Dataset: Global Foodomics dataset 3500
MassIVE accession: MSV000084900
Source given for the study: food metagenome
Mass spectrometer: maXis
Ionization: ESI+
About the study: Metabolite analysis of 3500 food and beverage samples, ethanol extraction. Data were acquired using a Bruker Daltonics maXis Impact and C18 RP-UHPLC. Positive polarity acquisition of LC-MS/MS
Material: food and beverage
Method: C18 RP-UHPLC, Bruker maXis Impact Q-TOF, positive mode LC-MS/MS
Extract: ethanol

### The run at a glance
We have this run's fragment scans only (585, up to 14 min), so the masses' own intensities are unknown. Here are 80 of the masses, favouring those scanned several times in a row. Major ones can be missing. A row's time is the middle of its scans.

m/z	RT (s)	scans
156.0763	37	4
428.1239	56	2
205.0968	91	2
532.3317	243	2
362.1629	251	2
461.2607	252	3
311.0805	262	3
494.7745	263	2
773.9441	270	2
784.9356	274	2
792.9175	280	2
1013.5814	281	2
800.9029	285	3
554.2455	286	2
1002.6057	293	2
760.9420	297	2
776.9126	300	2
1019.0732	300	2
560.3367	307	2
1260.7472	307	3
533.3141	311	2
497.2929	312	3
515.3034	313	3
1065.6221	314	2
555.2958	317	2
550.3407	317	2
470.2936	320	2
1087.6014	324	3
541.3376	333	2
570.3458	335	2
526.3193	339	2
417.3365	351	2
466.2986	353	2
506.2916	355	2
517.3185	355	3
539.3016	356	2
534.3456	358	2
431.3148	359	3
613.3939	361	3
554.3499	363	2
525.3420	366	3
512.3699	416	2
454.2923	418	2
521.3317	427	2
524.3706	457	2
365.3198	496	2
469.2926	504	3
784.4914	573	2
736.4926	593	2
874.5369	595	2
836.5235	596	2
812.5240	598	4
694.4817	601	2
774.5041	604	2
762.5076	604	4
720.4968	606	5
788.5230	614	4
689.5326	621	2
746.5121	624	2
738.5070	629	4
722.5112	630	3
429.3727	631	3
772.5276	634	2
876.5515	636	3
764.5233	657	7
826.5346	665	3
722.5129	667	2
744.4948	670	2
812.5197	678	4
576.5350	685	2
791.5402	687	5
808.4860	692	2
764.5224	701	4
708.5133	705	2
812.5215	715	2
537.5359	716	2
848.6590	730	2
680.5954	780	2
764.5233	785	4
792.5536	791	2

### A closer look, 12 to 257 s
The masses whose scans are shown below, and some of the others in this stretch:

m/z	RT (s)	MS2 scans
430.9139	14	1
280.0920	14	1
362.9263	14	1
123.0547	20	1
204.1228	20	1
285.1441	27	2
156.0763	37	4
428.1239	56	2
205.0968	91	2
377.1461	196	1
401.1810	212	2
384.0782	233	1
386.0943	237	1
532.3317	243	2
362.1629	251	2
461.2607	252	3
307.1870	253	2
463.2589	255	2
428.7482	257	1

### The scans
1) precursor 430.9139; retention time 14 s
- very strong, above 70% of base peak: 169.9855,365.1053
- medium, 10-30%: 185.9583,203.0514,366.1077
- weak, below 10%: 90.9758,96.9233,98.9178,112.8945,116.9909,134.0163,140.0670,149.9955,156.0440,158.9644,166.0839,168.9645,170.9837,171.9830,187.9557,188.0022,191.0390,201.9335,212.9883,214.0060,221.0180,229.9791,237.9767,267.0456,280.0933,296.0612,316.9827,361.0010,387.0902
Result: Reads as salt cluster ion. A better scan would help confirm this. (p = 0.79)

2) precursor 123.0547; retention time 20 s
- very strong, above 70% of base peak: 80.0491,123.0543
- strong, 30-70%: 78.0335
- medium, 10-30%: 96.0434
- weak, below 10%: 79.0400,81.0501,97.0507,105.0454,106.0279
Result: Nicotinamide, NC(=O)c1cccnc1; C6H6N2O, [M+H]+. No standard was run. (p = 0.91). Likely class: Pyridines and derivatives.
Ranked candidates for C6H6N2O [M+H]+:
Nicotinamide, NC(=O)c1cccnc1, p=91%
not listed, p=9%
Peak formulas, by exact mass:
78.0335 = C5H4N+
80.0491 = C5H6N+
96.0434 = C5H6NO+
123.0543 = C6H7N2O+ precursor

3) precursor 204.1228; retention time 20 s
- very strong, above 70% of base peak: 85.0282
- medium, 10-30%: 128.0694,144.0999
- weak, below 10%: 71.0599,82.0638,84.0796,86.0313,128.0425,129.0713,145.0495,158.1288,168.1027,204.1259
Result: Composition C9H18NO4+; not identified further. (p = 1.00).
Peak formulas, by exact mass:
82.0638 = C5H8N+
84.0796 = C5H10N+
85.0282 = C4H5O2+
128.0694 = C6H10NO2+

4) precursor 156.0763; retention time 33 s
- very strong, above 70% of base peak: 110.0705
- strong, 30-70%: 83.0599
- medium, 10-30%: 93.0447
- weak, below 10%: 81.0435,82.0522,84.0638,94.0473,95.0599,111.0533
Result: Neutral formula C6H9N3O2 ([M+H]+); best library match histidine, SMILES NC(Cc1cnc[nH]1)C(=O)O. Compound class: Carboxylic acids and derivatives.
Peak formulas, by exact mass:
81.0435 = C4H5N2+ (piece *Cc1cnc[nH]1)
83.0599 = C4H7N2+ (piece *Cc1cnc[nH]1)
93.0447 = C5H5N2+
95.0599 = C5H7N2+
110.0705 = C5H8N3+ histidine immonium

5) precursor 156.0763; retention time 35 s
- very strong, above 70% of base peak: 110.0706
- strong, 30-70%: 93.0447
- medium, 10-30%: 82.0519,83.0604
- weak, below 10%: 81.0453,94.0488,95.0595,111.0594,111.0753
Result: [M+H]+, C6H9N3O2, NC(Cc1cnc[nH]1)C(=O)O, histidine [level 2] Regioisomers cannot be ruled out by MS2. Class: Organic acids and derivatives > Carboxylic acids and derivatives.
Peak formulas, by exact mass:
83.0604 = C4H7N2+ (piece *Cc1cnc[nH]1)
93.0447 = C5H5N2+
95.0595 = C5H7N2+
110.0706 = C5H8N3+ histidine immonium

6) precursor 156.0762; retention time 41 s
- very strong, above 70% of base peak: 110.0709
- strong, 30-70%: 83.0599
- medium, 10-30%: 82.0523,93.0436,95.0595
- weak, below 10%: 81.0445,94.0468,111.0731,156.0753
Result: Putatively histidine (C6H9N3O2, [M+H]+): NC(Cc1cnc[nH]1)C(=O)O. Compound class: Organic acids and derivatives > Carboxylic acids and derivatives.
Peak formulas, by exact mass:
81.0445 = C4H5N2+ (piece *Cc1cnc[nH]1)
83.0599 = C4H7N2+ (piece *Cc1cnc[nH]1)
93.0436 = C5H5N2+
95.0595 = C5H7N2+
110.0709 = C5H8N3+ histidine immonium
156.0753 = C6H10N3O2+ precursor

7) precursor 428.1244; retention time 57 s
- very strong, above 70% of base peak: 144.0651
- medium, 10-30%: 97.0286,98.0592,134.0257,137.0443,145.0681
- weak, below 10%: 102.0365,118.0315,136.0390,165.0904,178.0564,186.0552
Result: Ion C16H22N5O7S+, likely [M+H]+ of C16H21N5O7S; structure open. (p = 0.94). Likely class: 5'-deoxyribonucleosides.
Ranked candidates for C16H21N5O7S [M+H]+:
CC(=O)NC(CCSCC1OC(n2cnc3c(O)ncnc32)C(O)C1O)C(=O)O (in silico), p=22%
not listed, p=78%
Peak formulas, by exact mass:
97.0286 = C5H5O2+
98.0592 = C5H8NO+
102.0365 = C4H8NS+
118.0315 = C4H8NOS+
134.0257 = C4H8NO2S+
136.0390 = C7H6NO2+
144.0651 = C6H10NO3+
165.0904 = C10H13O2+

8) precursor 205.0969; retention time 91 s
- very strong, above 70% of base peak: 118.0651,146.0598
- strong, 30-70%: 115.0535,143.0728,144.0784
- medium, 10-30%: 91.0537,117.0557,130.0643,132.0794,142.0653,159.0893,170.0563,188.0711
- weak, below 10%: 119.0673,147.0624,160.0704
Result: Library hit: Tryptophan; C11H12N2O2; [M+H]+; NC(Cc1c[nH]c2ccccc12)C(=O)O. Belongs to Organoheterocyclic compounds > Indoles and derivatives.
Peak formulas, by exact mass:
91.0537 = C7H7+
115.0535 = C9H7+
118.0651 = C8H8N+ (piece *c1c[nH]c2ccccc12)
130.0643 = C9H8N+ indolylmethyl (quinolinium)
132.0794 = C9H10N+ (piece *Cc1c[nH]c2ccccc12)
142.0653 = C10H8N+
143.0728 = C10H9N+•
146.0598 = C9H8NO+

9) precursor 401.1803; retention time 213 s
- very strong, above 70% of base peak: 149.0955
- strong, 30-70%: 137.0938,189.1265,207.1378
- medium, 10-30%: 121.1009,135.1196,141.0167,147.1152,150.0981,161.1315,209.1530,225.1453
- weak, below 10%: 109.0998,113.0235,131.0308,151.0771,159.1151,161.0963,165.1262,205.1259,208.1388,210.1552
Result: Ion formula probably C19H29O9+. (p = 0.74).
Peak formulas, by exact mass:
109.0998 = C8H13+
113.0235 = C5H5O3+
121.1009 = C9H13+
141.0167 = C6H5O4+
147.1152 = C11H15+
149.0955 = C10H13O+
161.0963 = C11H13O+
161.1315 = C12H17+
165.1262 = C11H17O+
189.1265 = C13H17O+
207.1378 = C13H19O2+
209.1530 = C13H21O2+

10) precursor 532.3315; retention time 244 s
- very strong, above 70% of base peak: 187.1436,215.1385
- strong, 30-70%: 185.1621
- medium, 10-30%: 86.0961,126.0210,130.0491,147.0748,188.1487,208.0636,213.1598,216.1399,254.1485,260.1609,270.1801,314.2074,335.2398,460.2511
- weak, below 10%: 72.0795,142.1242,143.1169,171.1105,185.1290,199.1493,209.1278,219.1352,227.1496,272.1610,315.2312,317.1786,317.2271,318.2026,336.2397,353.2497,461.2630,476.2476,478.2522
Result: Small ions: 130.0491 C5H8NO3+, 86.0961 C5H12N+. Commonly read as 86.0961 (leucine or isoleucine immonium), though other structures fit.

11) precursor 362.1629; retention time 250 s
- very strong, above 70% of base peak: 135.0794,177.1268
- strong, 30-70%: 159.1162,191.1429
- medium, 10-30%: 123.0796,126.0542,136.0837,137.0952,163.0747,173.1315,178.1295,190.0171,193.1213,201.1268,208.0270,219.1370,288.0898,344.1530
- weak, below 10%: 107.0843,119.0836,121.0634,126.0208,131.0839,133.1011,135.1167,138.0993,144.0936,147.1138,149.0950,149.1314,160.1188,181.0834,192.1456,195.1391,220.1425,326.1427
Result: Ion formula probably C16H28NO6S+. (p = 0.67).
Peak formulas, by exact mass:
123.0796 = C8H11O+
126.0208 = C2H8NO3S+
126.0542 = C6H8NO2+
131.0839 = C10H11+
133.1011 = C10H13+
135.0794 = C9H11O+
135.1167 = C10H15+
137.0952 = C9H13O+
149.0950 = C10H13O+
159.1162 = C12H15+
163.0747 = C10H11O2+
173.1315 = C13H17+
177.1268 = C12H17O+
191.1429 = C13H19O+
193.1213 = C12H17O2+
201.1268 = C14H17O+
208.0270 = C6H10NO5S+
219.1370 = C14H19O2+
288.0898 = C12H18NO5S+

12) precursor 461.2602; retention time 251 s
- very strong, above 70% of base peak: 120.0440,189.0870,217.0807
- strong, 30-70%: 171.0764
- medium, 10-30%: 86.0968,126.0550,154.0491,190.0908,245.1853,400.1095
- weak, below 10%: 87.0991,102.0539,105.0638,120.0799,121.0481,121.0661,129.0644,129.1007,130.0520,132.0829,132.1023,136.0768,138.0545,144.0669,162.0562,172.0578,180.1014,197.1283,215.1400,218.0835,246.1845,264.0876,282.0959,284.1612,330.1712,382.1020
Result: Ion C20H37N4O8+, likely [M+H]+ of C20H36N4O8; structure open. (p = 0.95).
Peak formulas, by exact mass:
86.0968 = C5H12N+
102.0539 = C4H8NO2+
120.0440 = C7H6NO+
120.0799 = C8H10N+
126.0550 = C6H8NO2+
129.1007 = C6H13N2O+
138.0545 = C7H8NO2+
154.0491 = C7H8NO3+
171.0764 = C7H11N2O3+
180.1014 = C10H14NO2+
189.0870 = C7H13N2O4+
197.1283 = C10H17N2O2+
217.0807 = C8H13N2O5+
245.1853 = C12H25N2O3+

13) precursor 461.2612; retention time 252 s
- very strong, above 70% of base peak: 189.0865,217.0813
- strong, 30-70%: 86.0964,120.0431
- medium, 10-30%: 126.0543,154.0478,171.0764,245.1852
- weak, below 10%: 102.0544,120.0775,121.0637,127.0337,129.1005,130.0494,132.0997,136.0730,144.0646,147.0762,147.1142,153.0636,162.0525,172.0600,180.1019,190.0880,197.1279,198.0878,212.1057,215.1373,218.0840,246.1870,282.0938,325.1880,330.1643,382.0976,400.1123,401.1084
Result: Ion C20H37N4O8+, likely [M+H]+ of C20H36N4O8; structure open. (p = 0.95).
Peak formulas, by exact mass:
86.0964 = C5H12N+
102.0544 = C4H8NO2+
120.0431 = C7H6NO+
121.0637 = C8H9O+
126.0543 = C6H8NO2+
130.0494 = C5H8NO3+
144.0646 = C6H10NO3+
154.0478 = C5H6N4O2+•
171.0764 = C7H11N2O3+
172.0600 = C7H10NO4+
180.1019 = C10H14NO2+
189.0865 = C7H13N2O4+
197.1279 = C10H17N2O2+
215.1373 = C10H19N2O3+
217.0813 = C8H13N2O5+
245.1852 = C12H25N2O3+
330.1643 = C14H24N3O6+

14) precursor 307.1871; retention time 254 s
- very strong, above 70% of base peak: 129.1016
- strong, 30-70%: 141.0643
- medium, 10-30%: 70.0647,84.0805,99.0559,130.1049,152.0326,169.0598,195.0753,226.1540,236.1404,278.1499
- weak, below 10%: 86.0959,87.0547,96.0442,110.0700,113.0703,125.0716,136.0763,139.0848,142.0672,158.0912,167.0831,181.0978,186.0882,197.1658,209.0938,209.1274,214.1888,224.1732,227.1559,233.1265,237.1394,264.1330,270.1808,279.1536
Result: Small ions: 129.1016 C6H13N2O+, 96.0442 C5H6NO+, 86.0959 C5H12N+, 84.0805 C5H10N+, 70.0647 C4H8N+. Commonly read as 84.0805 (lysine or pipecolate immonium), 70.0647 (proline immonium), though other structures fit.

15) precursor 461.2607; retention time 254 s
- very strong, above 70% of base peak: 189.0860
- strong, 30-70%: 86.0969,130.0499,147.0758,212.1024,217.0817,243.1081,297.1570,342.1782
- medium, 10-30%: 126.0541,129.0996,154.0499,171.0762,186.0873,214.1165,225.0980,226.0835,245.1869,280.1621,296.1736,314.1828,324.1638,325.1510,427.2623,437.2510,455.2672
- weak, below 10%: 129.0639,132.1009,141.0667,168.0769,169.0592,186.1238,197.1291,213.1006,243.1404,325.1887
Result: Ion formula probably C20H37N4O8+. (p = 0.52).
Peak formulas, by exact mass:
86.0969 = C5H12N+
126.0541 = C6H8NO2+
130.0499 = C5H8NO3+
132.1009 = C6H14NO2+
147.0758 = C5H11N2O3+
154.0499 = C7H8NO3+
169.0592 = C7H9N2O3+
171.0762 = C7H11N2O3+
186.0873 = C7H12N3O3+
189.0860 = C7H13N2O4+
212.1024 = C9H14N3O3+
213.1006 = C13H13N2O+
217.0817 = C8H13N2O5+
225.0980 = C9H13N4O3+
243.1081 = C9H15N4O4+
245.1869 = C15H23N3+•
296.1736 = C18H22N3O+
297.1570 = C18H21N2O2+
314.1828 = C15H26N2O5+•
324.1638 = C13H26NO8+
325.1510 = C16H23NO6+•
342.1782 = C19H24N3O3+

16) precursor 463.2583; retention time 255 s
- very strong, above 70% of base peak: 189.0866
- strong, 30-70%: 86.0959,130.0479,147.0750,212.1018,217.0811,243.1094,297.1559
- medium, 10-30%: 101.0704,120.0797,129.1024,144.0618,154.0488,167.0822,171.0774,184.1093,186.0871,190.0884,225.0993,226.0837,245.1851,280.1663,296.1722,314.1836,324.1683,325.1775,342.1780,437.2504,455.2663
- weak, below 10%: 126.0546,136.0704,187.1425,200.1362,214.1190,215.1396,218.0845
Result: Small ions: 147.0750 C5H11N2O3+, 129.1024 C6H13N2O+, 126.0546 C6H8NO2+, 120.0797 C8H10N+, 101.0704 C4H9N2O+, 86.0959 C5H12N+. Commonly read as 86.0959 (leucine or isoleucine immonium), though other structures fit.

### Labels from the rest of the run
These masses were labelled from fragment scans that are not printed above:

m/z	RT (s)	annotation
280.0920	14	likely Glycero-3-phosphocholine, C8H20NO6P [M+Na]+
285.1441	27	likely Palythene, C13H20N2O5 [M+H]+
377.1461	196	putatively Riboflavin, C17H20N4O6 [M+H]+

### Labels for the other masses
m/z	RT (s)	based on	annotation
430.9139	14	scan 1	probably a salt cluster ion
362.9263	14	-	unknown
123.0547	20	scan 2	Nicotinamide, C6H6N2O [M+H]+
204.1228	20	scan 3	C9H18NO4+
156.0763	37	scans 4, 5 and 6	putatively histidine, C6H9N3O2 [M+H]+
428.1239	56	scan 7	probably C16H21N5O7S [M+H]+
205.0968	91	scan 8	putatively Tryptophan, C11H12N2O2 [M+H]+
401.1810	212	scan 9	tentatively C19H29O9+
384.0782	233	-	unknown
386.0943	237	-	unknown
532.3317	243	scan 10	unknown
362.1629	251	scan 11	tentatively C16H28NO6S+
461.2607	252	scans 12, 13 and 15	probably C20H36N4O8 [M+H]+
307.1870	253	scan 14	unknown
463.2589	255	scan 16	unknown
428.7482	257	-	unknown